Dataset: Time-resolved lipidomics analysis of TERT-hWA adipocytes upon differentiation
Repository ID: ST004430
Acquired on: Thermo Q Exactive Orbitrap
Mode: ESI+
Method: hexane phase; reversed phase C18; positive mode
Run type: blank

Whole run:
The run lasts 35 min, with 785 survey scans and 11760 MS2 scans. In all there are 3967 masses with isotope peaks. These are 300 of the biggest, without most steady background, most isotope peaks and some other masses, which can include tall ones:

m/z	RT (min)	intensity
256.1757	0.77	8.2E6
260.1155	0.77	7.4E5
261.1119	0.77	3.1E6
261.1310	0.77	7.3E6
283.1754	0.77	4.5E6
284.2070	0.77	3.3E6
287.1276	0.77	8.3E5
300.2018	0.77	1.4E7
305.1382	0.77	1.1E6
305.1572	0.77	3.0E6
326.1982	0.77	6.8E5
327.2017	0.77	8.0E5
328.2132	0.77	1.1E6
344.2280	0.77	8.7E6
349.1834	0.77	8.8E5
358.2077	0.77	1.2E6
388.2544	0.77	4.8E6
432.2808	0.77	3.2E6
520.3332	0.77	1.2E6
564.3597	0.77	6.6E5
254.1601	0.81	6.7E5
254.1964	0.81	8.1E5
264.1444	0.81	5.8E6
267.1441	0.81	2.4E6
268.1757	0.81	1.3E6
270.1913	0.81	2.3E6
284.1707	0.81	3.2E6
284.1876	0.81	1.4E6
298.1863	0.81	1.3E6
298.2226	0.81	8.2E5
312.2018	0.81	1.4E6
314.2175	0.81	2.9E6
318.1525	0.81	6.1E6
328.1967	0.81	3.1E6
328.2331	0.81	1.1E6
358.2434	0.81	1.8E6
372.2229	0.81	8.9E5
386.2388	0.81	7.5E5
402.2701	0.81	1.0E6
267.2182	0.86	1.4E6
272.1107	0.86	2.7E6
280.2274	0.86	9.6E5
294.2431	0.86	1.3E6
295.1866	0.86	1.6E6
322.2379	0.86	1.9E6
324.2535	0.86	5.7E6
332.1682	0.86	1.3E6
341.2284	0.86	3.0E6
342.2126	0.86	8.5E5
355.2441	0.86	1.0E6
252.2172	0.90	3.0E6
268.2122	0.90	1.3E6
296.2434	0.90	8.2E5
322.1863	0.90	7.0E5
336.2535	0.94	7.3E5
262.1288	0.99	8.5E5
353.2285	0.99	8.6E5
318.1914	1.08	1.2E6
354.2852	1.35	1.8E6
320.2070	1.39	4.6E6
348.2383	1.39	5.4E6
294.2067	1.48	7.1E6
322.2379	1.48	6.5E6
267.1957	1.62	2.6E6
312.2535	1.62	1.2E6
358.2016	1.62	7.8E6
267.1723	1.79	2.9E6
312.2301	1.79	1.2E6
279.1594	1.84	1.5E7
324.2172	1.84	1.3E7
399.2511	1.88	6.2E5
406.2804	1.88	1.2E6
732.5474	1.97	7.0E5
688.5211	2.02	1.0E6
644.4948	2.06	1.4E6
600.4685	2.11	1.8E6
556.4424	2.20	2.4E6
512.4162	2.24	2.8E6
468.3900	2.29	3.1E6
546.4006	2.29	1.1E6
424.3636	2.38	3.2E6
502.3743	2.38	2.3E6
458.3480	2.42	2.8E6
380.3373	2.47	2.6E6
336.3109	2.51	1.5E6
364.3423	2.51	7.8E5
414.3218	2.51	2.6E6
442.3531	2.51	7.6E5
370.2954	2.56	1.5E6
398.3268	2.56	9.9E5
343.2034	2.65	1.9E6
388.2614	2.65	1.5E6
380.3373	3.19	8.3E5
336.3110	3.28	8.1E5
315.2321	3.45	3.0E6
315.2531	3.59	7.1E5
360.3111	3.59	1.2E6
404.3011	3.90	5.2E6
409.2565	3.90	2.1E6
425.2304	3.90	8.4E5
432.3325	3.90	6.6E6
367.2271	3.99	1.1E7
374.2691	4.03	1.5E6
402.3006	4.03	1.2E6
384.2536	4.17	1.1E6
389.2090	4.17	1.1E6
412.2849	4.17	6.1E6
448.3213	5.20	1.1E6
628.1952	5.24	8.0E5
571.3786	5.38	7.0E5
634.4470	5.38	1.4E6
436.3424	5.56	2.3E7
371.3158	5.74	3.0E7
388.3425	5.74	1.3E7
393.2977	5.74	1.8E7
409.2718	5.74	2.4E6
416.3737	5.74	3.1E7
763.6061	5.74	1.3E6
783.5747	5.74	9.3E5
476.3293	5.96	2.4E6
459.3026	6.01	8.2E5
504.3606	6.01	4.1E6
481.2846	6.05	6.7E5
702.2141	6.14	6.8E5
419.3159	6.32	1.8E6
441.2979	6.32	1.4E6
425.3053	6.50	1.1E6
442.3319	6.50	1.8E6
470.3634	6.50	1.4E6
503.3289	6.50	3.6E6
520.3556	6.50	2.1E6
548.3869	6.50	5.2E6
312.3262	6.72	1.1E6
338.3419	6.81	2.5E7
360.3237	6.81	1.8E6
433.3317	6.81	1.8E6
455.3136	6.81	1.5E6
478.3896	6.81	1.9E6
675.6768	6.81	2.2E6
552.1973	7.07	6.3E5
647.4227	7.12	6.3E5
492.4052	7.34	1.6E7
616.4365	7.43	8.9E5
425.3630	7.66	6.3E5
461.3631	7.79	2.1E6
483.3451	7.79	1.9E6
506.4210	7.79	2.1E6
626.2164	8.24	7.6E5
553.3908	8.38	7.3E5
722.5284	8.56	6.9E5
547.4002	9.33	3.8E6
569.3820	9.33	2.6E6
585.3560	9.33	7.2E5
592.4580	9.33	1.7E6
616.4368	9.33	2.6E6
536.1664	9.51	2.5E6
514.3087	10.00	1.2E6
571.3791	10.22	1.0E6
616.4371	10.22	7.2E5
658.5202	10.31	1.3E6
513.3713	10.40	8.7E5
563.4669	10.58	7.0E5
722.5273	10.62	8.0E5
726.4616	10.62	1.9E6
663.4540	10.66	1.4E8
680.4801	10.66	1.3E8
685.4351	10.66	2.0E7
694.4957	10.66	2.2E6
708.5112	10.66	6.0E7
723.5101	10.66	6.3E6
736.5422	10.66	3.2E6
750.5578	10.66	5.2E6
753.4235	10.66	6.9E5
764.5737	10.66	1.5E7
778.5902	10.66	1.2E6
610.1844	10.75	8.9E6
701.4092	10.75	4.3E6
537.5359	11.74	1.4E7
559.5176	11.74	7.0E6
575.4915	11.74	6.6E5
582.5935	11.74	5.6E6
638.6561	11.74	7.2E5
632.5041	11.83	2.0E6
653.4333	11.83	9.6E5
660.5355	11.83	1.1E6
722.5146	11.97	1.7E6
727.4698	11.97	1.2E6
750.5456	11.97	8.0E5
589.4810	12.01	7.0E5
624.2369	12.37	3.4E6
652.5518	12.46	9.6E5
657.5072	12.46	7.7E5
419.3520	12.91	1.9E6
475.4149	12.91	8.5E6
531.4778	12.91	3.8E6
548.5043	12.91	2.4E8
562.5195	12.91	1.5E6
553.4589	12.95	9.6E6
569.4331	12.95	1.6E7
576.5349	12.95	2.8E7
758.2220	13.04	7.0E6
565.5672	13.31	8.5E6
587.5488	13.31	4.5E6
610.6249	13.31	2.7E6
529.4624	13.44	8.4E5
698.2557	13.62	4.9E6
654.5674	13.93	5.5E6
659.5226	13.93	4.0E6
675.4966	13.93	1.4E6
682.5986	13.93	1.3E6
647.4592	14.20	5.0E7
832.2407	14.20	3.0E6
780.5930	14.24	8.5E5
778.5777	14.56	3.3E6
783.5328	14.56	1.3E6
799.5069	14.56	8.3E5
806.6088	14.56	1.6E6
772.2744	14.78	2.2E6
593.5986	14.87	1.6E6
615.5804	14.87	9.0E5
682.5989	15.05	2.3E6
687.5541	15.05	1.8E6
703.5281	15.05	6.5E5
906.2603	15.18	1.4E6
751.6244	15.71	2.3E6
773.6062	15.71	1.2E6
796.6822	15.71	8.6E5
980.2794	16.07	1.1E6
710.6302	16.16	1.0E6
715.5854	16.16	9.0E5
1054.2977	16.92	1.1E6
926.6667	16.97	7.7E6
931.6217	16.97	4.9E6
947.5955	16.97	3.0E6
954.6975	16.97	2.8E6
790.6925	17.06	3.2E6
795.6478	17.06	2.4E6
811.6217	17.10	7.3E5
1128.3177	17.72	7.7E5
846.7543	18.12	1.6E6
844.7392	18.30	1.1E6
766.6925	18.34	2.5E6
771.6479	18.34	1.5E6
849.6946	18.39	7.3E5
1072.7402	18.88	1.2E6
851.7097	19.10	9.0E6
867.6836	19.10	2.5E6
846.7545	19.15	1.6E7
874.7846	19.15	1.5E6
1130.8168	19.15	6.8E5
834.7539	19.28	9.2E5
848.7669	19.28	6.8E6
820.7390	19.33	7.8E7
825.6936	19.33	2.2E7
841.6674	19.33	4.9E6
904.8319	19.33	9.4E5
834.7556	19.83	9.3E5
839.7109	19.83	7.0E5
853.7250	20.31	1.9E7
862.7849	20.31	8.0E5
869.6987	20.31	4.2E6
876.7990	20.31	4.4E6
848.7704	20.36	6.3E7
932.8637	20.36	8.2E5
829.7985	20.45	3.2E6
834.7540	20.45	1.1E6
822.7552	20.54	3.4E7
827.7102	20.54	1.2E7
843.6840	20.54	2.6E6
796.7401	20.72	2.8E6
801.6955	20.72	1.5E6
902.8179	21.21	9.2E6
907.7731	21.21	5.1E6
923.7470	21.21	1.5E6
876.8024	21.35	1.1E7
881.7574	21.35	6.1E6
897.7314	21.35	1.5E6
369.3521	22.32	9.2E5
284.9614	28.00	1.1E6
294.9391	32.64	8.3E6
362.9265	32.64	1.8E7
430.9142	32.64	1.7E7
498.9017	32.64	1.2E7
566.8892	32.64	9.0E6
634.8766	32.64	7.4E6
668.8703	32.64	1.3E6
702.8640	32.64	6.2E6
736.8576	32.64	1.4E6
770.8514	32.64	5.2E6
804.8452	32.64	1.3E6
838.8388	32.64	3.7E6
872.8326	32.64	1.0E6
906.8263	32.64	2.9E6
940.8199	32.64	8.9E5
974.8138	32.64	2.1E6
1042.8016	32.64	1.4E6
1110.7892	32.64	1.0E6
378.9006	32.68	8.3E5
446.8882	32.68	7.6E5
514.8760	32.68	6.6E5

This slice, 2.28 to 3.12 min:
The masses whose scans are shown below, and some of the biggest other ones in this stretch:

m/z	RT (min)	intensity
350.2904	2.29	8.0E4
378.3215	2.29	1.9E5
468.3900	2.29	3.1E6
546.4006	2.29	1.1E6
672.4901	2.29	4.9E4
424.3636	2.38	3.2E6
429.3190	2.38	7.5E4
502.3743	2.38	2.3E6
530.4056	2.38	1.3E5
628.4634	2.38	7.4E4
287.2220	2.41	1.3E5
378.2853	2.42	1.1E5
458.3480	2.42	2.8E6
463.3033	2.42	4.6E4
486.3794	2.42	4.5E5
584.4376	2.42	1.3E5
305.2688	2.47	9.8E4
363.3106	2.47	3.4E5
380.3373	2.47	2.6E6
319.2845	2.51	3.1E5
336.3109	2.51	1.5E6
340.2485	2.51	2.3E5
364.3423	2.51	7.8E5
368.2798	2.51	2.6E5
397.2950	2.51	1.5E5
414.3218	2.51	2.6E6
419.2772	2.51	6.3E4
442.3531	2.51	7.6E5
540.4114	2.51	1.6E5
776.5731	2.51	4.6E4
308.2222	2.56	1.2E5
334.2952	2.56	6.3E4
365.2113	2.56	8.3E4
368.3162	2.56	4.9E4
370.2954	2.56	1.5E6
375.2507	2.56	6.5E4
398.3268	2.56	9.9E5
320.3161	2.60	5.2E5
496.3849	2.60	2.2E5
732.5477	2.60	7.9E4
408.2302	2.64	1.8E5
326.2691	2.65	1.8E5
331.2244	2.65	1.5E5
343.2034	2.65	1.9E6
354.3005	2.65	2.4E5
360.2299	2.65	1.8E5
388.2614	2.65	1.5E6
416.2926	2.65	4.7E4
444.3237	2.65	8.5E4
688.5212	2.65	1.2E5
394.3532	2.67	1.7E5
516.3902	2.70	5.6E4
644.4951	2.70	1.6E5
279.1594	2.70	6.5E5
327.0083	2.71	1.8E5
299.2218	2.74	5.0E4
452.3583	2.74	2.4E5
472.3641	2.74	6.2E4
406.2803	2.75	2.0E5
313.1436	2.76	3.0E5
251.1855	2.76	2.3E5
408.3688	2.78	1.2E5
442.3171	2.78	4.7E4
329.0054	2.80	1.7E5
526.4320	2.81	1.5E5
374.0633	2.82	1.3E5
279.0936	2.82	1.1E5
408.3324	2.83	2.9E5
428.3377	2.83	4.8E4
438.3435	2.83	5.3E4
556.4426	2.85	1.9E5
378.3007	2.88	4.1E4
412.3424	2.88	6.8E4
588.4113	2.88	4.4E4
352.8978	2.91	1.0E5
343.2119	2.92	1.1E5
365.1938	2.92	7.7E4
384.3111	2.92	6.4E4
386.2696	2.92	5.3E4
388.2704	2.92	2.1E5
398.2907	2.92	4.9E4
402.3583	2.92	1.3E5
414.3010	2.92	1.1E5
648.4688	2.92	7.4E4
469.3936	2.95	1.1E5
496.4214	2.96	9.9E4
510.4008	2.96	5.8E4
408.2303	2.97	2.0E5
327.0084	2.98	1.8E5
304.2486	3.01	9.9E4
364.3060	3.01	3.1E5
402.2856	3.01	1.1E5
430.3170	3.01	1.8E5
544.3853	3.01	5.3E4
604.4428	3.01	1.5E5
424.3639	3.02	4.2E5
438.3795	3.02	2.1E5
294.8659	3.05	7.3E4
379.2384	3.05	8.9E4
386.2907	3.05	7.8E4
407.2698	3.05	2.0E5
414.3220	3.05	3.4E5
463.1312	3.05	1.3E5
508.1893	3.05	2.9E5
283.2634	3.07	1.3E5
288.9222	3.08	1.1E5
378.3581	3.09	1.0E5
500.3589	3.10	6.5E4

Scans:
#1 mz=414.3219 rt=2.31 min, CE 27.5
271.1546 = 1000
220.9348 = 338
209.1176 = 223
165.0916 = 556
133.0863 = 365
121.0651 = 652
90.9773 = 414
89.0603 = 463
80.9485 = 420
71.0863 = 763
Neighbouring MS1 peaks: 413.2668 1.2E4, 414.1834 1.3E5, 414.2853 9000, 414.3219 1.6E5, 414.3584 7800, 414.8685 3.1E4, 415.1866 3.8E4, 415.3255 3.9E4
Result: Ion C23H44NO5+, likely [M+NH4]+ of C23H40O5; structure open.
Fragment ions:
71.0863 C5H11+
121.0651 C8H9O+
165.0916 C10H13O2+
209.1176 C12H17O3+
271.1546 C14H23O5+

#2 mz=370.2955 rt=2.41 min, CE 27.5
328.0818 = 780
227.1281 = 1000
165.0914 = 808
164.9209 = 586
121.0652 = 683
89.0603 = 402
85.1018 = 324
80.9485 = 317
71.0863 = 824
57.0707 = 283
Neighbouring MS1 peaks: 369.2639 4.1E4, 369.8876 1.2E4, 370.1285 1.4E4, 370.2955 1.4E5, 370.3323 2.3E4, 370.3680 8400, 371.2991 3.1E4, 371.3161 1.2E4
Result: Ion C21H40NO4+, likely [M+NH4]+ of C21H36O4; structure open.
Fragment ions:
57.0707 C4H9+
71.0863 C5H11+
85.1018 C6H13+
121.0652 C8H9O+
165.0914 C10H13O2+
227.1281 C12H19O4+

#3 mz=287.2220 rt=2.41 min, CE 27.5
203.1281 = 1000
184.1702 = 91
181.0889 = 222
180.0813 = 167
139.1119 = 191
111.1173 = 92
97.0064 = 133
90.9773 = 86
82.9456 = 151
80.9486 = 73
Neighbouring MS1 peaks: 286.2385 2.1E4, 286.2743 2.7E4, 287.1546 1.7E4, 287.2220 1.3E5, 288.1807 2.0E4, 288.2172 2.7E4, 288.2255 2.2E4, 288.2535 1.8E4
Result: Ion C16H31O4+, likely [M+H]+ of C16H30O4; structure open. Likely class: Fatty Acyls.
Fragment ions:
111.1173 C8H15+
139.1119 C9H15O+
203.1281 C10H19O4+ (C6H12 lost)

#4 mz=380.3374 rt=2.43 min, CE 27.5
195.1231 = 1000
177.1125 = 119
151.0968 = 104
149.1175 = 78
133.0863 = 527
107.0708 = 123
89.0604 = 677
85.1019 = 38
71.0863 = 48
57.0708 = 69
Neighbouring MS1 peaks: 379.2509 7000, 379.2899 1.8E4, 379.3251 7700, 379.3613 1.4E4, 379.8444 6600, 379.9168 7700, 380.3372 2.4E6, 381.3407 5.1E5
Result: Tentatively 3,6,9,12-Tetraoxatetracosan-1-ol, CCCCCCCCCCCCOCCOCCOCCOCCO or a related isomer (C20H42O5, [M+NH4]+).
Fragment ions:
57.0708 C4H9+
71.0863 C5H11+
107.0708 C4H11O3+
149.1175 C7H17O3+
151.0968 C6H15O4+
195.1231 C8H19O5+

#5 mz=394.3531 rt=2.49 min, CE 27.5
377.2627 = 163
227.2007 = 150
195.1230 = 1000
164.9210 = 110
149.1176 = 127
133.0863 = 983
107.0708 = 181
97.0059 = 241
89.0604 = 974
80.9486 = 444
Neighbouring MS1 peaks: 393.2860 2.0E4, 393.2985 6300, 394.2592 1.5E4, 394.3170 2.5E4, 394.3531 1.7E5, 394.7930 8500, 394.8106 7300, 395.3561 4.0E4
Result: Ion C21H48NO5+, likely [M+NH4]+ of C21H44O5; structure open. Likely class: Organooxygen compounds.
Fragment ions:
107.0708 C4H11O3+
149.1176 C7H17O3+
195.1230 C8H19O5+
Possible structures for C21H44O5 [M+NH4]+ (probability):
0.23 2-[2-[2-(2-tridecoxyethoxy)ethoxy]ethoxy]ethanol, CCCCCCCCCCCCCOCCOCCOCCOCCO
0.04 CCCCCCCCCCCC(C)OCCOCCOCCOCCO (in silico)
0.73 not listed

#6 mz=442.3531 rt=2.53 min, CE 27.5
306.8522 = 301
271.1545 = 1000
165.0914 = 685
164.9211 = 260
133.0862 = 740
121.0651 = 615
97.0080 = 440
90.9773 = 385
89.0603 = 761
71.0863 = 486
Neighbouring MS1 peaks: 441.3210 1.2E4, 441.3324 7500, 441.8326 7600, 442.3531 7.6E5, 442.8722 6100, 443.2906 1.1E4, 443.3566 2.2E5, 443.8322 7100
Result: Composition C25H48NO5+; not identified further.
Fragment ions:
71.0863 C5H11+
121.0651 C8H9O+
165.0914 C10H13O2+
271.1545 C14H23O5+

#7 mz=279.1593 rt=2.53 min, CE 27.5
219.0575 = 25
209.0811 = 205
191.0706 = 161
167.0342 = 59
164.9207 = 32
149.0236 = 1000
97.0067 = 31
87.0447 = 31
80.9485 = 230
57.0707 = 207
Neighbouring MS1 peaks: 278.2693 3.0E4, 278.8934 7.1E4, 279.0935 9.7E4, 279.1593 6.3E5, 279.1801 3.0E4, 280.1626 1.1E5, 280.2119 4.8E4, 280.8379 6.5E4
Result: Ion C16H23O4+, likely [M+H]+ of C16H22O4; structure open. Likely class: Benzene and substituted derivatives.
Fragment ions:
57.0707 C4H9+
149.0236 C8H5O3+
167.0342 C8H7O4+
191.0706 C11H11O3+ (C5H12O lost)
209.0811 C11H13O4+ (C5H10 lost)
Possible structures for C16H22O4 [M+H]+ (probability):
0.06 2-O-pentan-2-yl 1-O-propyl benzene-1,2-dicarboxylate, CCCOC(=O)c1ccccc1C(=O)OC(C)CCC
0.04 Dibutyl phthalate, CCCCOC(=O)c1ccccc1C(=O)OCCCC
0.03 Diisobutyl phthalate, CC(C)COC(=O)c1ccccc1C(=O)OCC(C)C
0.87 not listed

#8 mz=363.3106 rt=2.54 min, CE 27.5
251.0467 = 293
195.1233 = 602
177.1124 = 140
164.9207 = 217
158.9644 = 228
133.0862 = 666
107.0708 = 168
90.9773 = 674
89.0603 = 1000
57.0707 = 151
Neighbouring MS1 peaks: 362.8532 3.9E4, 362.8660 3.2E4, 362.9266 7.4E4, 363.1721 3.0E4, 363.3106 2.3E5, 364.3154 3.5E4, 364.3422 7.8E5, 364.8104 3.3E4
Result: Appears at about the same time as scan 4, and the two masses fit one molecule, C20H42O5, as [M+NH4]+ there and [M+H]+ here. That would make the ion C20H43O5+.
Fragment ions:
57.0707 C4H9+
107.0708 C4H11O3+
195.1233 C8H19O5+

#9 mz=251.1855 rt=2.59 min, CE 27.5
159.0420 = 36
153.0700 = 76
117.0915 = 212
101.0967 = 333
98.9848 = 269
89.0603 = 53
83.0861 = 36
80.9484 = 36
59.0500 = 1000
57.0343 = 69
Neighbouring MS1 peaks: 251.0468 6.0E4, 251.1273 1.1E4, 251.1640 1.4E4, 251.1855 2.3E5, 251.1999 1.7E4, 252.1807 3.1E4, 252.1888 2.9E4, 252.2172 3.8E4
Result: Ion C12H27O5+, likely [M+H]+ of C12H26O5; structure open.
Fragment ions:
57.0343 C3H5O+
59.0500 C3H7O+
89.0603 C4H9O2+
101.0967 C6H13O+
117.0915 C6H13O2+
Possible structures for C12H26O5 [M+H]+ (probability):
0.31 Tetrapropylene glycol, CC(O)COC(C)COC(C)COC(C)CO
0.06 1-[2-[2-(2-hydroxypropoxy)propoxy]propoxy]propan-2-ol, CC(O)COCC(C)OCC(C)OCC(C)O
0.05 3-[3-[3-(3-hydroxypropoxy)propoxy]propoxy]propan-1-ol, OCCCOCCCOCCCOCCCO
0.03 CC(O)COC(C)COCC(C)OCC(C)O
0.55 not listed

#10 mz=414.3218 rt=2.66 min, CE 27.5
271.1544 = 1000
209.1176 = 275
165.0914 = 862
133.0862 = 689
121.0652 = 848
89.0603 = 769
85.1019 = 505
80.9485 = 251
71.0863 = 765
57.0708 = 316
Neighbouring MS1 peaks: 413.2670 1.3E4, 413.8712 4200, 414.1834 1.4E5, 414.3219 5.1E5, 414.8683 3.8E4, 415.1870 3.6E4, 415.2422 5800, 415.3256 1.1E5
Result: Ion C23H44NO5+, likely [M+NH4]+ of C23H40O5; structure open.
Fragment ions:
57.0708 C4H9+
71.0863 C5H11+
85.1019 C6H13+
121.0652 C8H9O+
165.0914 C10H13O2+
209.1176 C12H17O3+
271.1544 C14H23O5+

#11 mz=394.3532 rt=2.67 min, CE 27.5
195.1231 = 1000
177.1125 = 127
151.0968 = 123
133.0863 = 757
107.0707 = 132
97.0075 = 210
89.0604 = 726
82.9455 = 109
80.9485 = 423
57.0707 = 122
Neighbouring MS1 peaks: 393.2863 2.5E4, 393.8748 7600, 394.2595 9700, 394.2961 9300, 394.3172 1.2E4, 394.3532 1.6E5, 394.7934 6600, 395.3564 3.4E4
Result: Ion C21H48NO5+, likely [M+NH4]+ of C21H44O5; structure open.
Fragment ions:
57.0707 C4H9+
107.0707 C4H11O3+
151.0968 C6H15O4+
195.1231 C8H19O5+
Possible structures for C21H44O5 [M+NH4]+ (probability):
0.23 2-[2-[2-(2-tridecoxyethoxy)ethoxy]ethoxy]ethanol, CCCCCCCCCCCCCOCCOCCOCCOCCO
0.04 CCCCCCCCCCCC(C)OCCOCCOCCOCCO (in silico)
0.73 not listed

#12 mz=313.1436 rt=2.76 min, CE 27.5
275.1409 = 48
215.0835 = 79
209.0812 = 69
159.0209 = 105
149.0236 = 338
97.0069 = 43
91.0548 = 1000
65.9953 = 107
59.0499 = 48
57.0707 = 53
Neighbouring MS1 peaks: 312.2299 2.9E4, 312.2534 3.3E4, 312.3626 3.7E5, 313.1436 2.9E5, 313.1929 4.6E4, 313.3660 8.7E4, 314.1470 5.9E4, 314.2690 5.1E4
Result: Likely Benzyl butyl phthalate, CCCCOC(=O)c1ccccc1C(=O)OCc1ccccc1 or a close isomer (C19H20O4, [M+H]+).
Fragment ions:
57.0707 C4H9+
59.0499 C3H7O+
91.0548 C7H7+
149.0236 C8H5O3+
209.0812 C11H13O4+

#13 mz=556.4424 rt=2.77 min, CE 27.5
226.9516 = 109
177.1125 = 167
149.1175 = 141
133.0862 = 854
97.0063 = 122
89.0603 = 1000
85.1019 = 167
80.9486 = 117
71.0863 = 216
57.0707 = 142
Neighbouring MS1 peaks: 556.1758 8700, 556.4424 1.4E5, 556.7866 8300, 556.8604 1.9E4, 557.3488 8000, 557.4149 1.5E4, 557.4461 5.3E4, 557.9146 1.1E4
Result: Likely Octaethylene glycol monododecyl ether, CCCCCCCCCCCCOCCOCCOCCOCCOCCOCCOCCOCCO or a close isomer (C28H58O9, [M+NH4]+). Likely class: Organooxygen compounds.
Fragment ions:
57.0707 C4H9+
71.0863 C5H11+
85.1019 C6H13+
89.0603 C4H9O2+
133.0862 C6H13O3+
149.1175 C7H17O3+
177.1125 C8H17O4+

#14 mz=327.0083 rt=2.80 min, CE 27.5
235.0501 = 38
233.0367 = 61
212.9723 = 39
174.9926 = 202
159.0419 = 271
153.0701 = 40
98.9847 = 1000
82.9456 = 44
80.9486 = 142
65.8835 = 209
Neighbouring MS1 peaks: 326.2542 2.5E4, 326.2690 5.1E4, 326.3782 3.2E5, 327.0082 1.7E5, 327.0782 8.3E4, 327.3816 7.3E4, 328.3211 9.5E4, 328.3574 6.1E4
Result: Ion formula probably C9H19Cl3O4P+. The spectrum may be mixed.

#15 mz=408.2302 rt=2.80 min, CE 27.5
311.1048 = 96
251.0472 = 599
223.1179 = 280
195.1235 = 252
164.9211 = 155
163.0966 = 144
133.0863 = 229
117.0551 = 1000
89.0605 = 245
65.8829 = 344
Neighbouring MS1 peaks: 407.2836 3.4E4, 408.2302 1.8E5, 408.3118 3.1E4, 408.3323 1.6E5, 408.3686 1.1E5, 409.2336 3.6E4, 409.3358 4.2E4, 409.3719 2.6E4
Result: Small ions: 163.0966 C7H15O4+, 133.0863 C6H13O3+, 117.0551 C5H9O3+. The spectrum may be mixed.

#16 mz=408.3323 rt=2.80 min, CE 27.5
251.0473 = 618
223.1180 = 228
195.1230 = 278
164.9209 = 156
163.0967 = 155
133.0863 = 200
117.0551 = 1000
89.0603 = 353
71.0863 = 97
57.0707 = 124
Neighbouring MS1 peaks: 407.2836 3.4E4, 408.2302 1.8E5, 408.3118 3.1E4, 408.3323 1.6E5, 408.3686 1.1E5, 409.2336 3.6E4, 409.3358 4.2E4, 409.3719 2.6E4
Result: Ion C21H46NO6+, likely [M+NH4]+ of C21H42O6; structure open. Likely class: Carboxylic acids and derivatives. The spectrum may be mixed.
Fragment ions:
57.0707 C4H9+
71.0863 C5H11+
117.0551 C5H9O3+
163.0967 C7H15O4+
195.1230 C8H19O5+
223.1180 C9H19O6+
Possible structures for C21H42O6 [M+NH4]+ (probability):
0.43 methyl 2-[2-[2-(2-dodecoxyethoxy)ethoxy]ethoxy]acetate, CCCCCCCCCCCCOCCOCCOCCOCC(=O)OC
0.57 not listed

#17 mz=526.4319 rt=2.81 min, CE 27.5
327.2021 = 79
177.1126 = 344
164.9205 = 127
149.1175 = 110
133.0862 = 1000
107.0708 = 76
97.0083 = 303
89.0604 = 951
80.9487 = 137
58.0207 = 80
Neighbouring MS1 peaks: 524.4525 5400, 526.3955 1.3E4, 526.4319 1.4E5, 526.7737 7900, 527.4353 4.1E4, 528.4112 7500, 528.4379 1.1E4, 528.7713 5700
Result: Ion C27H60NO8+, likely [M+NH4]+ of C27H56O8; structure open. Likely class: Organooxygen compounds. A better scan would help confirm this.
Fragment ions:
107.0708 C4H11O3+
149.1175 C7H17O3+
327.2021 C14H31O8+
Possible structures for C27H56O8 [M+NH4]+ (probability):
0.43 CCCCCCCCCCCCCOCCOCCOCCOCCOCCOCCOCCO
0.57 not listed

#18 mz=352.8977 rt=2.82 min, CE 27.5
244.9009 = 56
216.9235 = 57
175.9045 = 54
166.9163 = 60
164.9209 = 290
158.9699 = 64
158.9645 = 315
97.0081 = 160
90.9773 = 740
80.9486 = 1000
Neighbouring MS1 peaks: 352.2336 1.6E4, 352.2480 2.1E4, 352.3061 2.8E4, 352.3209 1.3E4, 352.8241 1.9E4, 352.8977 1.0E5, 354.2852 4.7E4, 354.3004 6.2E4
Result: Likely inorganic or metal-containing ion.

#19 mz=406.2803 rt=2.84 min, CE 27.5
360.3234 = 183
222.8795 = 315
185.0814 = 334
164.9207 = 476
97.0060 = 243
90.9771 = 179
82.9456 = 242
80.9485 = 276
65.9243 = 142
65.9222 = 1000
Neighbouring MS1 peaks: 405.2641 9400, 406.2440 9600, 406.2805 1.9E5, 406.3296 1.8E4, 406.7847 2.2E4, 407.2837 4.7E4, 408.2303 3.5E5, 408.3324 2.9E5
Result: Ion formula probably C20H40NO7+. This spectrum alone may not be enough to confirm it. Some main peaks are unassigned, so the spectrum may be mixed.

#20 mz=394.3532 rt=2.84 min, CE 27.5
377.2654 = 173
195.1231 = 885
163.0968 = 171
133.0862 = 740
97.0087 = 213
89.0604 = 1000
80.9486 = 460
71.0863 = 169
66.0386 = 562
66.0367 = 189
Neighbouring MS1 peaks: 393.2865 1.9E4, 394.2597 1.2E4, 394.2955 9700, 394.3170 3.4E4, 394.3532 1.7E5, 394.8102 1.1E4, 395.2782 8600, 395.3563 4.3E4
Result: Ion formula probably C21H48NO5+.
Fragment ions:
71.0863 C5H11+
163.0968 C7H15O4+
195.1231 C8H19O5+
Possible structures for C21H44O5 [M+NH4]+ (probability):
0.38 2-[2-[2-(2-tridecoxyethoxy)ethoxy]ethoxy]ethanol, CCCCCCCCCCCCCOCCOCCOCCOCCO
0.62 not listed

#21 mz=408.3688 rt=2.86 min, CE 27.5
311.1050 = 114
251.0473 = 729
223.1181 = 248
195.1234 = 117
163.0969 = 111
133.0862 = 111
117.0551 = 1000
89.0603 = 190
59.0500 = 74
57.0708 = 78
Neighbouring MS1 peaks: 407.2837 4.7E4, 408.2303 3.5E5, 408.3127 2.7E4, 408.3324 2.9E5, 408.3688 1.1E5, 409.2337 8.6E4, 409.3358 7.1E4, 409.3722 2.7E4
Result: Ion formula probably C22H50NO5+. This spectrum alone may not be enough to confirm it. The spectrum may be mixed.
Fragment ions:
57.0708 C4H9+
59.0500 C3H7O+
117.0551 C5H9O3+
163.0969 C7H15O4+
195.1234 C8H19O5+
Possible structures for C22H46O5 [M+NH4]+ (probability):
0.16 2-[2-[2-(2-tetradecoxyethoxy)ethoxy]ethoxy]ethanol, CCCCCCCCCCCCCCOCCOCCOCCOCCO
0.84 not listed

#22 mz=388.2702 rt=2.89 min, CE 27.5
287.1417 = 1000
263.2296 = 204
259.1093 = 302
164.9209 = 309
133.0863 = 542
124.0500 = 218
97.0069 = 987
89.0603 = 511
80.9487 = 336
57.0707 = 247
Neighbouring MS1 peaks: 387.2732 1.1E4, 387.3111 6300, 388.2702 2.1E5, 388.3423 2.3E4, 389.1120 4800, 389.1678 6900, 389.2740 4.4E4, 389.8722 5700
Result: Small ions: 133.0863 C6H13O3+, 89.0603 C4H9O2+.

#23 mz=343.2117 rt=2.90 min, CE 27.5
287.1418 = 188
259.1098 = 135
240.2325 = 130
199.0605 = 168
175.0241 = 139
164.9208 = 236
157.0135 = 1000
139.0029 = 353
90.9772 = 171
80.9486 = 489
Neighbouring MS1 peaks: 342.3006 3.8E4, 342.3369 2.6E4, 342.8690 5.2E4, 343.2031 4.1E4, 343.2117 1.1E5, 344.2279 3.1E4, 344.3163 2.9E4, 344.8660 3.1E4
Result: Ion C18H31O6+, likely [M+H]+ of C18H30O6; structure open. The spectrum may be mixed.
Fragment ions:
157.0135 C6H5O5+
175.0241 C6H7O6+
199.0605 C9H11O5+
Possible structures for C18H30O6 [M+H]+ (probability):
0.09 tributyl (Z)-prop-1-ene-1,2,3-tricarboxylate, CCCCOC(=O)C=C(CC(=O)OCCCC)C(=O)OCCCC
0.05 tributan-2-yl (Z)-prop-1-ene-1,2,3-tricarboxylate, CCC(C)OC(=O)C=C(CC(=O)OC(C)CC)C(=O)OC(C)CC
0.86 not listed

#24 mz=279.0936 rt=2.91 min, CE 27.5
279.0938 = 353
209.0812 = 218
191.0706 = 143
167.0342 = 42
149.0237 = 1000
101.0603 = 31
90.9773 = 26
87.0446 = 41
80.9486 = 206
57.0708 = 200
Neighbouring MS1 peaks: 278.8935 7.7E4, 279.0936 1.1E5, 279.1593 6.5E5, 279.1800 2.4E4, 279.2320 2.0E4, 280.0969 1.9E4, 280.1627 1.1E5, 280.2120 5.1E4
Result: Ion formula probably C18H16OP+. Some main peaks are unassigned, so the spectrum may be mixed. The spectrum may be mixed.

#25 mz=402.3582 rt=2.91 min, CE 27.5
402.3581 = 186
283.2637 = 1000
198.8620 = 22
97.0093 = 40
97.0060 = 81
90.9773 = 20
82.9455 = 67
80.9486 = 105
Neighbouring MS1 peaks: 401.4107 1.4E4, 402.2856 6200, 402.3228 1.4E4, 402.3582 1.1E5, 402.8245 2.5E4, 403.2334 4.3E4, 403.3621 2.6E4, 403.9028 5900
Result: Ion formula probably C23H48NO4+. A better scan would help confirm this.
Fragment ions:
283.2637 C18H35O2+
402.3581 precursor

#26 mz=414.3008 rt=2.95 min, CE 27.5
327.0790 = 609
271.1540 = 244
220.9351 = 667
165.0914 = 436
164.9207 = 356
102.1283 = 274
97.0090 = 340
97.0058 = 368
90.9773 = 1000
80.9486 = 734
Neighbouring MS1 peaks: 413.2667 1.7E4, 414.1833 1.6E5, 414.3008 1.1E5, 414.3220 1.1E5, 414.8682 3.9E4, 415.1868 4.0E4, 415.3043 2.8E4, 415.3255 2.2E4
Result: Small ions: 165.0914 C10H13O2+, 102.1283 C6H16N+. The spectrum may be mixed.

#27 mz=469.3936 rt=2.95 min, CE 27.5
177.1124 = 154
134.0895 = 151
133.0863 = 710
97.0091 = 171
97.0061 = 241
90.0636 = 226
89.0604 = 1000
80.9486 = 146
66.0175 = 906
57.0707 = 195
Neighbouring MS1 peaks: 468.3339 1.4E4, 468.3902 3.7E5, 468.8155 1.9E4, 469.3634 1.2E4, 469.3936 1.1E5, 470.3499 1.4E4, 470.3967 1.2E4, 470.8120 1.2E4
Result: Ion C24H54NO7+, likely [M+NH4]+ of C24H50O7; structure open. Likely class: Organooxygen compounds. The selected precursor is its M+1 isotope peak.

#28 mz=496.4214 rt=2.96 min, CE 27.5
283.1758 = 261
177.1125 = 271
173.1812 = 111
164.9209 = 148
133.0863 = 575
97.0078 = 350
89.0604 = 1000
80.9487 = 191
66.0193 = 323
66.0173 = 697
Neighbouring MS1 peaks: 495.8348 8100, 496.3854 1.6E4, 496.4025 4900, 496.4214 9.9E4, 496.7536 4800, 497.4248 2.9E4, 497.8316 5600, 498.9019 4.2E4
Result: Ion formula probably C26H58NO7+.
Fragment ions:
283.1758 C12H27O7+
Possible structures for C26H54O7 [M+NH4]+ (probability):
0.19 3,6,9,12,15,18-Hexaoxadotriacontan-1-ol, CCCCCCCCCCCCCCOCCOCCOCCOCCOCCOCCO
0.03 CCCCCCCCOCCOCCOCCOCCOCCOCCOCCCCCC
0.78 not listed

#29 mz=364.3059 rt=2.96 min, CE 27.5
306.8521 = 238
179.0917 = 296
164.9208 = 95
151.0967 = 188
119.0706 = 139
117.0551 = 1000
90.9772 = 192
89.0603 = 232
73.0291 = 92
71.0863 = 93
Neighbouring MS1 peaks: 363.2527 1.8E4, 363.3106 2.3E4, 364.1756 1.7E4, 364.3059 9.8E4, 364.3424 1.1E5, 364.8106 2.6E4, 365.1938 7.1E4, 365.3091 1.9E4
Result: Tentatively methyl 2-[2-(2-dodecoxyethoxy)ethoxy]acetate, CCCCCCCCCCCCOCCOCCOCC(=O)OC or a related isomer (C19H38O5, [M+NH4]+). The spectrum may be mixed.
Fragment ions:
71.0863 C5H11+
73.0291 C3H5O2+
117.0551 C5H9O3+
119.0706 C5H11O3+
151.0967 C6H15O4+
179.0917 C7H15O5+

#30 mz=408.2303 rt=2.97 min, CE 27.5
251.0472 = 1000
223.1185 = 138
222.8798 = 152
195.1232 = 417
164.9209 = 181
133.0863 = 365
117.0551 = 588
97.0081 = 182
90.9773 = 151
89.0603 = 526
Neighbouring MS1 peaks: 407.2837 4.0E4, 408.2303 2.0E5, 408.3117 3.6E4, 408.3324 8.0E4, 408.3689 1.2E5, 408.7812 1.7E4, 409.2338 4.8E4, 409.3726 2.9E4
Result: Small ions: 133.0863 C6H13O3+, 117.0551 C5H9O3+, 89.0603 C4H9O2+. The spectrum may be mixed.

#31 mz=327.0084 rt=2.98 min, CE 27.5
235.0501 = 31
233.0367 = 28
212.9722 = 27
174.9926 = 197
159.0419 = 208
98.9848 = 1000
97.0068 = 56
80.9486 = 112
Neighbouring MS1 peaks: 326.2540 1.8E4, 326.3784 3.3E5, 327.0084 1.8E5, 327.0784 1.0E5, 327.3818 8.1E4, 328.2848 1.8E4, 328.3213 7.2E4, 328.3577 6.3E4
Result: Ion formula probably C9H19Cl3O4P+. The spectrum may be mixed.

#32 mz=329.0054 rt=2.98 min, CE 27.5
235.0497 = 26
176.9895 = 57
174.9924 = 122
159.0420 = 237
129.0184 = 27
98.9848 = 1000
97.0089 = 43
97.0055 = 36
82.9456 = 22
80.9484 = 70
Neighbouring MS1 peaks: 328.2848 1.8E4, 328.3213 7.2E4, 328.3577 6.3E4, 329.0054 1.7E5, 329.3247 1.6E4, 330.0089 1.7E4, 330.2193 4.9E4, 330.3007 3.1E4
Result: Ion formula probably C9H19Cl3O4P+. The selected precursor is its M+2 isotope peak.

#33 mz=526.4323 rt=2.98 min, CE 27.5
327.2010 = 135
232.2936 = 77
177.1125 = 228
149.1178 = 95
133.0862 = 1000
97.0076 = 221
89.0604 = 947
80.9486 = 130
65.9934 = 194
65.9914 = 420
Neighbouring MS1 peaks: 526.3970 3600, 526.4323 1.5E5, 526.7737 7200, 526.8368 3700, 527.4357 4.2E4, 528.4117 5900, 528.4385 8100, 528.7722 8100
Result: Ion C27H60NO8+, likely [M+NH4]+ of C27H56O8; structure open. Likely class: Organooxygen compounds.
Fragment ions:
149.1178 C7H17O3+
Possible structures for C27H56O8 [M+NH4]+ (probability):
0.27 CCCCCCCCCCCCCOCCOCCOCCOCCOCCOCCOCCO
0.07 CC(C)CCCCCCCCCCOCCOCCOCCOCCOCCOCCOCCO
0.04 CCCCCCCCCCCC(C)OCCOCCOCCOCCOCCOCCOCCO (in silico)
0.62 not listed

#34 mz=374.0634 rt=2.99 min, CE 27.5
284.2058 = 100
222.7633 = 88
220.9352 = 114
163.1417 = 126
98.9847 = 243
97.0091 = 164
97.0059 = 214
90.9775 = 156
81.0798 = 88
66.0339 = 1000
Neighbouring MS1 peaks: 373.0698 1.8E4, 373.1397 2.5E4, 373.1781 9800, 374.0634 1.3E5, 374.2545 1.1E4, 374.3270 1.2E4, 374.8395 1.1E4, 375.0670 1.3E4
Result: Likely inorganic or metal-containing ion. A better scan would help confirm this.

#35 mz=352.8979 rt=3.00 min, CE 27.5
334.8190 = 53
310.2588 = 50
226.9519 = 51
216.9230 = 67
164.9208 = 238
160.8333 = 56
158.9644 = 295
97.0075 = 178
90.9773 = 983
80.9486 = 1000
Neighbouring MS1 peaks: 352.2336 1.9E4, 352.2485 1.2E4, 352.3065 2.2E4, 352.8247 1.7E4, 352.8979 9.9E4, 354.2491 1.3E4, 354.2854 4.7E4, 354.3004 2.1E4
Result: Likely inorganic or metal-containing ion.

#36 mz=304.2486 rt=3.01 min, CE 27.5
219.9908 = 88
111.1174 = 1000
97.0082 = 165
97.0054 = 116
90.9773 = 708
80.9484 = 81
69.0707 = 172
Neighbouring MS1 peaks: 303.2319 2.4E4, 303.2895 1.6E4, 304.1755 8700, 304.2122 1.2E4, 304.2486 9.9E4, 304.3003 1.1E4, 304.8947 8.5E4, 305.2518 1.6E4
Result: [M+NH4]+ of C16H30O4, probably 2,2,4-Trimethyl-1,3-pentadienol diisobutyrate, CC(C)C(=O)OCC(C)(C)C(OC(=O)C(C)C)C(C)C. A better scan would help confirm this.
Fragment ions:
69.0707 C5H9+
111.1174 C8H15+
Possible structures for C16H30O4 [M+NH4]+ (probability):
0.83 2,2,4-Trimethyl-1,3-pentadienol diisobutyrate, CC(C)C(=O)OCC(C)(C)C(OC(=O)C(C)C)C(C)C
0.17 not listed

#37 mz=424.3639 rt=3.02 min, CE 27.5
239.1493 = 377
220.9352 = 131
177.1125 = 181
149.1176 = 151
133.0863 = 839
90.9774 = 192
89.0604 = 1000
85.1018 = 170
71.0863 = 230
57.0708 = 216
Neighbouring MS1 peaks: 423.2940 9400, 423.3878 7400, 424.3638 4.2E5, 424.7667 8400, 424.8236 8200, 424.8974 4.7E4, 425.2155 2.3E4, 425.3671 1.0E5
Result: Tentatively Laureth-5, CCCCCCCCCCCCOCCOCCOCCOCCOCCO or a related isomer (C22H46O6, [M+NH4]+). Likely class: Organooxygen compounds.
Fragment ions:
57.0708 C4H9+
71.0863 C5H11+
85.1018 C6H13+
149.1176 C7H17O3+
239.1493 C10H23O6+

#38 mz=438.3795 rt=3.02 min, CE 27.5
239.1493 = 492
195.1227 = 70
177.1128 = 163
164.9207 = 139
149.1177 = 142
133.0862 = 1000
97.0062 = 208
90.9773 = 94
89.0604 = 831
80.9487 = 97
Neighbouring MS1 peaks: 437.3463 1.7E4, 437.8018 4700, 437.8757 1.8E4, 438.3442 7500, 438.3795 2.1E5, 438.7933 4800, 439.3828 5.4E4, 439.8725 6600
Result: Ion C23H52NO6+, likely [M+NH4]+ of C23H48O6; structure open. Likely class: Organooxygen compounds.
Fragment ions:
149.1177 C7H17O3+
195.1227 C8H19O5+
239.1493 C10H23O6+
Possible structures for C23H48O6 [M+NH4]+ (probability):
0.15 2-[2-[2-[2-(2-tridecoxyethoxy)ethoxy]ethoxy]ethoxy]ethanol, CCCCCCCCCCCCCOCCOCCOCCOCCOCCO
0.08 CCCCCCCCCCCC(C)OCCOCCOCCOCCOCCO (in silico)
0.77 not listed

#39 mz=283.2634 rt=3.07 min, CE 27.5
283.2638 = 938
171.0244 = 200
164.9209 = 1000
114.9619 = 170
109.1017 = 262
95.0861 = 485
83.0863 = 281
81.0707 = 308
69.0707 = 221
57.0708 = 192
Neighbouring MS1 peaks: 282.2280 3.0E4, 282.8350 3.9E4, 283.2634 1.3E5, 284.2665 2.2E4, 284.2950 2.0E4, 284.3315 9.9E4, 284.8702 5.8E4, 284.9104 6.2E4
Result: Ion C18H35O2+, likely [M+H]+ of C18H34O2; structure open.
Fragment ions:
57.0708 C4H9+
69.0707 C5H9+
81.0707 C6H9+
83.0863 C6H11+
95.0861 C7H11+
109.1017 C8H13+
283.2638 precursor

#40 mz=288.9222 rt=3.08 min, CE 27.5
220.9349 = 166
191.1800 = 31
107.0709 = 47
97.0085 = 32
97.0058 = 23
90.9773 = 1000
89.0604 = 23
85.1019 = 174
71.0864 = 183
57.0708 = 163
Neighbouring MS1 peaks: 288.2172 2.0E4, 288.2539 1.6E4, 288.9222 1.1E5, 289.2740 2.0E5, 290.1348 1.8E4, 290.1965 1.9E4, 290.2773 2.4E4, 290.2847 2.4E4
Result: Likely inorganic or metal-containing ion. A better scan would help confirm this. The spectrum may be mixed.

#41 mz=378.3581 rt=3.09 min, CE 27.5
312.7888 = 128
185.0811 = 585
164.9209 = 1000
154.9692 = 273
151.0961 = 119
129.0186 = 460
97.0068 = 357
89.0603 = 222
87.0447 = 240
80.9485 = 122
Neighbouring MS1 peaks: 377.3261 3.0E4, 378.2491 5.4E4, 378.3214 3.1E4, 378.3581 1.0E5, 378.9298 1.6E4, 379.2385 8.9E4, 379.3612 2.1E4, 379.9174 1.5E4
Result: Ion formula probably C21H48NO4+. Some main peaks are unassigned, so the spectrum may be mixed. The spectrum may be mixed.

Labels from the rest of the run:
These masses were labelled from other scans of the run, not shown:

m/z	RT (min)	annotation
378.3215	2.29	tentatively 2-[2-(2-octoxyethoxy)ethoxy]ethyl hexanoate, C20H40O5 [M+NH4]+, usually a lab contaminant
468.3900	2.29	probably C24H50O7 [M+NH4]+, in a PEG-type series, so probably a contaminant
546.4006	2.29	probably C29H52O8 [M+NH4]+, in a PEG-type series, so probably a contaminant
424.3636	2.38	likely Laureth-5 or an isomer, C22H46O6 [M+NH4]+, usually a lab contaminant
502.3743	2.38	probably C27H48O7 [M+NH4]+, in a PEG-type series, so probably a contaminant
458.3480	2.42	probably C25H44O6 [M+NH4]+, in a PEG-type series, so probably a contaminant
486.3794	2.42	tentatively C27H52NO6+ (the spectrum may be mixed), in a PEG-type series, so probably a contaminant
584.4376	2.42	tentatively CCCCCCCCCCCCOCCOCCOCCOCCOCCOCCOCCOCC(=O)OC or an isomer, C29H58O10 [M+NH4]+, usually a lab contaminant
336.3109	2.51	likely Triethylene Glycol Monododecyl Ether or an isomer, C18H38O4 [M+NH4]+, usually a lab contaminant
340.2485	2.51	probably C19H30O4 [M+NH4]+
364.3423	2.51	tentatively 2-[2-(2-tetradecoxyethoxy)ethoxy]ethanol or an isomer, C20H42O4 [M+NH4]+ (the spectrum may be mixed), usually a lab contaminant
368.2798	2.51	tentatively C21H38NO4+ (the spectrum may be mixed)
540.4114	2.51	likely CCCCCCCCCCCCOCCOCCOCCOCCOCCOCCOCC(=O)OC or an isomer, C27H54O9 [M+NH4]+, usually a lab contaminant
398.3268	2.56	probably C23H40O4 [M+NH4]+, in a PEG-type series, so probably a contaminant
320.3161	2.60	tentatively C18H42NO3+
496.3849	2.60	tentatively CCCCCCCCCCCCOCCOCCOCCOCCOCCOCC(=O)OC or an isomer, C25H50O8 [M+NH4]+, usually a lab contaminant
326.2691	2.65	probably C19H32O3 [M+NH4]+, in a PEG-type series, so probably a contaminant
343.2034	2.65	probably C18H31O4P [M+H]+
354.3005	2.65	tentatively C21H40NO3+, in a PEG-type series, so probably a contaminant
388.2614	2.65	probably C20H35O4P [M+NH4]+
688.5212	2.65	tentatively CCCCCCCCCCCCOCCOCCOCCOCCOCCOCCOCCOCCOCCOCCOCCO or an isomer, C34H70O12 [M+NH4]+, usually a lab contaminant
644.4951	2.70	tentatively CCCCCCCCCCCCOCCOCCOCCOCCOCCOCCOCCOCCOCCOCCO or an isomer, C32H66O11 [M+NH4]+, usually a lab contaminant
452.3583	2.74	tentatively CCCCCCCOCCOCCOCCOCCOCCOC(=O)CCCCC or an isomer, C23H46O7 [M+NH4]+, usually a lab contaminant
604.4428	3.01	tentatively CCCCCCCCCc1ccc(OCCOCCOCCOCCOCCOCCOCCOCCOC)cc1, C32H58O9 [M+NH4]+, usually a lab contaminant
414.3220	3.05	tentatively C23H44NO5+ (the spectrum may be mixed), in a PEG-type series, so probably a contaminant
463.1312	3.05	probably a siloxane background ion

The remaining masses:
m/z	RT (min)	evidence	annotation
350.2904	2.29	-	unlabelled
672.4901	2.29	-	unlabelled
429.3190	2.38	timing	probably [M+Na]+ of the molecule that gives 424.3636 (likely Laureth-5 or an isomer), usually a lab contaminant
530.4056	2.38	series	probably a PEG-type polymer or detergent, one of a series with steps of C2H4O
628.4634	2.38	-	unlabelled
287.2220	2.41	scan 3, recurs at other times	probably C16H30O4 [M+H]+ (perhaps background, or a peak's tail)
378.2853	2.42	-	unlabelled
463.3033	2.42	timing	probably [M+Na]+ of the molecule that gives 458.3480 (C25H44O6), in a PEG-type series, so probably a contaminant
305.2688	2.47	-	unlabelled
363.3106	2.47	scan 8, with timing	probably [M+H]+ of the molecule that gives 380.3373 (tentatively 3,6,9,12-Tetraoxatetracosan-1-ol or an isomer), usually a lab contaminant
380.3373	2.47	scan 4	tentatively 3,6,9,12-Tetraoxatetracosan-1-ol or an isomer, C20H42O5 [M+NH4]+, usually a lab contaminant
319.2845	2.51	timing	probably [M+H]+ of the molecule that gives 336.3109 (likely Triethylene Glycol Monododecyl Ether or an isomer), usually a lab contaminant
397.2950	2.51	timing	probably [M+H]+ of the molecule that gives 414.3218 (C23H40O5), in a PEG-type series, so probably a contaminant
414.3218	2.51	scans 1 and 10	probably C23H40O5 [M+NH4]+, in a PEG-type series, so probably a contaminant
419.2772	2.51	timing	probably [M+Na]+ of the molecule that gives 414.3218 (C23H40O5), in a PEG-type series, so probably a contaminant
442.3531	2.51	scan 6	C25H48NO5+, in a PEG-type series, so probably a contaminant
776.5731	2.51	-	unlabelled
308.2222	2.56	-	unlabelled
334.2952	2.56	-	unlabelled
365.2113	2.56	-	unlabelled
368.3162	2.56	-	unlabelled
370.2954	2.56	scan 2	probably C21H36O4 [M+NH4]+, in a PEG-type series, so probably a contaminant
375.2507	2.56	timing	probably [M+Na]+ of the molecule that gives 370.2954 (C21H36O4), in a PEG-type series, so probably a contaminant
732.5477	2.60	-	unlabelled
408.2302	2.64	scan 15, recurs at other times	unlabelled (perhaps background, or a peak's tail)
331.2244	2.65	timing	probably [M+Na]+ of the molecule that gives 326.2691 (C19H32O3), in a PEG-type series, so probably a contaminant
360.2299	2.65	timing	probably [M+NH4]+ of the molecule that gives 343.2034 (C18H31O4P)
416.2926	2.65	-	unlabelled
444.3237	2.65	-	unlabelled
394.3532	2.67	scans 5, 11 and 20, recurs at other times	probably C21H44O5 [M+NH4]+ (perhaps background, or a peak's tail)
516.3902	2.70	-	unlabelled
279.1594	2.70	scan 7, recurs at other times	probably C16H22O4 [M+H]+ (perhaps background, or a peak's tail)
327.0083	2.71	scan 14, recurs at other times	tentatively C9H19Cl3O4P+ (the spectrum may be mixed) (perhaps background, or a peak's tail)
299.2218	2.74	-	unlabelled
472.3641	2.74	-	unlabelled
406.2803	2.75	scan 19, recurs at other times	tentatively C20H40NO7+ (the spectrum may be mixed) (perhaps background, or a peak's tail)
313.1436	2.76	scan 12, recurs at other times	likely Benzyl butyl phthalate or an isomer, C19H20O4 [M+H]+, usually a lab contaminant (perhaps background, or a peak's tail)
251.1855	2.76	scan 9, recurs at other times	probably C12H26O5 [M+H]+ (perhaps background, or a peak's tail)
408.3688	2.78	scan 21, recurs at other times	tentatively C22H50NO5+ (the spectrum may be mixed) (perhaps background, or a peak's tail)
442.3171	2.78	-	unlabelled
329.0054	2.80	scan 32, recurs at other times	perhaps an isotope peak of C9H19Cl3O4P+ (perhaps background, or a peak's tail)
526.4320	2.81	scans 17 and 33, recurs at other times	probably C27H56O8 [M+NH4]+ (perhaps background, or a peak's tail)
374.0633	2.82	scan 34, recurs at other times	probably an inorganic or metal-containing ion (perhaps background, or a peak's tail)
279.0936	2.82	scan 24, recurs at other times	tentatively C18H16OP+ (the spectrum may be mixed) (perhaps background, or a peak's tail)
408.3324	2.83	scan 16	probably C21H42O6 [M+NH4]+ (the spectrum may be mixed), in a PEG-type series, so probably a contaminant
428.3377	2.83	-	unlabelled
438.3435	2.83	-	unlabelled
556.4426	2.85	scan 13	likely Octaethylene glycol monododecyl ether or an isomer, C28H58O9 [M+NH4]+, usually a lab contaminant
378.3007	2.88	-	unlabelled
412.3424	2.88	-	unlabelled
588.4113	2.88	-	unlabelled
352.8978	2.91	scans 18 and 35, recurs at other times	probably an inorganic or metal-containing ion (perhaps background, or a peak's tail)
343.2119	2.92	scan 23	probably C18H30O6 [M+H]+ (the spectrum may be mixed)
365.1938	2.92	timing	probably [M+Na]+ of the molecule that gives 343.2119 (C18H30O6)
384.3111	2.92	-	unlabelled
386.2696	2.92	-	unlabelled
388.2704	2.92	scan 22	unlabelled
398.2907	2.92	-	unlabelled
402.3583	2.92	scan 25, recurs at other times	tentatively C23H48NO4+ (perhaps background, or a peak's tail)
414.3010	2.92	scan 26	unlabelled
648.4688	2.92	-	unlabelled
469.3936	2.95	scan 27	perhaps an isotope peak of C24H54NO7+
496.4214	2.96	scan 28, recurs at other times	tentatively C26H58NO7+ (perhaps background, or a peak's tail)
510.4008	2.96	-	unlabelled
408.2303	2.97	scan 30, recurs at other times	unlabelled (perhaps background, or a peak's tail)
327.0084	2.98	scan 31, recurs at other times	tentatively C9H19Cl3O4P+ (the spectrum may be mixed) (perhaps background, or a peak's tail)
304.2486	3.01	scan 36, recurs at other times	likely 2,2,4-Trimethyl-1,3-pentadienol diisobutyrate, C16H30O4 [M+NH4]+, usually a lab contaminant (perhaps background, or a peak's tail)
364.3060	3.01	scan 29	tentatively methyl 2-[2-(2-dodecoxyethoxy)ethoxy]acetate or an isomer, C19H38O5 [M+NH4]+ (the spectrum may be mixed), usually a lab contaminant
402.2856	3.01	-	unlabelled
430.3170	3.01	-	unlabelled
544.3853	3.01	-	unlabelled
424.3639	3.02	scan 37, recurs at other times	tentatively Laureth-5 or an isomer, C22H46O6 [M+NH4]+, usually a lab contaminant (perhaps background, or a peak's tail)
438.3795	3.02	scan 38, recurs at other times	probably C23H48O6 [M+NH4]+ (perhaps background, or a peak's tail)
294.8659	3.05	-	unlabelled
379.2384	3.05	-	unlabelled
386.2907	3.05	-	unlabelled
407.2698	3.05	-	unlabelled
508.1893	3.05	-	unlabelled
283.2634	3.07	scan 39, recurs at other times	probably C18H34O2 [M+H]+ (perhaps background, or a peak's tail)
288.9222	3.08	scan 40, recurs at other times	probably an inorganic or metal-containing ion (perhaps background, or a peak's tail)
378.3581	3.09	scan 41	tentatively C21H48NO4+ (the spectrum may be mixed)
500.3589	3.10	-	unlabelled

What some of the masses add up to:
- At 2.38 min, 2 masses probably come from one molecule, likely Laureth-5 or an isomer (C22H46O6), usually a lab contaminant: 424.3636 [M+NH4]+ and 429.3190 [M+Na]+.
- At 2.42 min, 2 masses probably come from one molecule, C25H44O6, in a PEG-type series, so probably a contaminant: 458.3480 [M+NH4]+ and 463.3033 [M+Na]+.
- At 2.47 min, 2 masses probably come from one molecule, tentatively 3,6,9,12-Tetraoxatetracosan-1-ol or an isomer (C20H42O5), usually a lab contaminant: 380.3373 [M+NH4]+ and 363.3106 [M+H]+.
- At 2.51 min, 2 masses probably come from one molecule, likely Triethylene Glycol Monododecyl Ether or an isomer (C18H38O4), usually a lab contaminant: 336.3109 [M+NH4]+ and 319.2845 [M+H]+.
- At 2.51 min, 3 masses probably come from one molecule, C23H40O5, in a PEG-type series, so probably a contaminant: 414.3218 [M+NH4]+, 397.2950 [M+H]+ and 419.2772 [M+Na]+.
- At 2.56 min, 2 masses probably come from one molecule, C21H36O4, in a PEG-type series, so probably a contaminant: 370.2954 [M+NH4]+ and 375.2507 [M+Na]+.
- At 2.65 min, 2 masses probably come from one molecule, C18H31O4P: 343.2034 [M+H]+ and 360.2299 [M+NH4]+.
- At 2.65 min, 2 masses probably come from one molecule, C19H32O3, in a PEG-type series, so probably a contaminant: 326.2691 [M+NH4]+ and 331.2244 [M+Na]+.
- At 2.92 min, 2 masses probably come from one molecule, C18H30O6: 343.2119 [M+H]+ and 365.1938 [M+Na]+.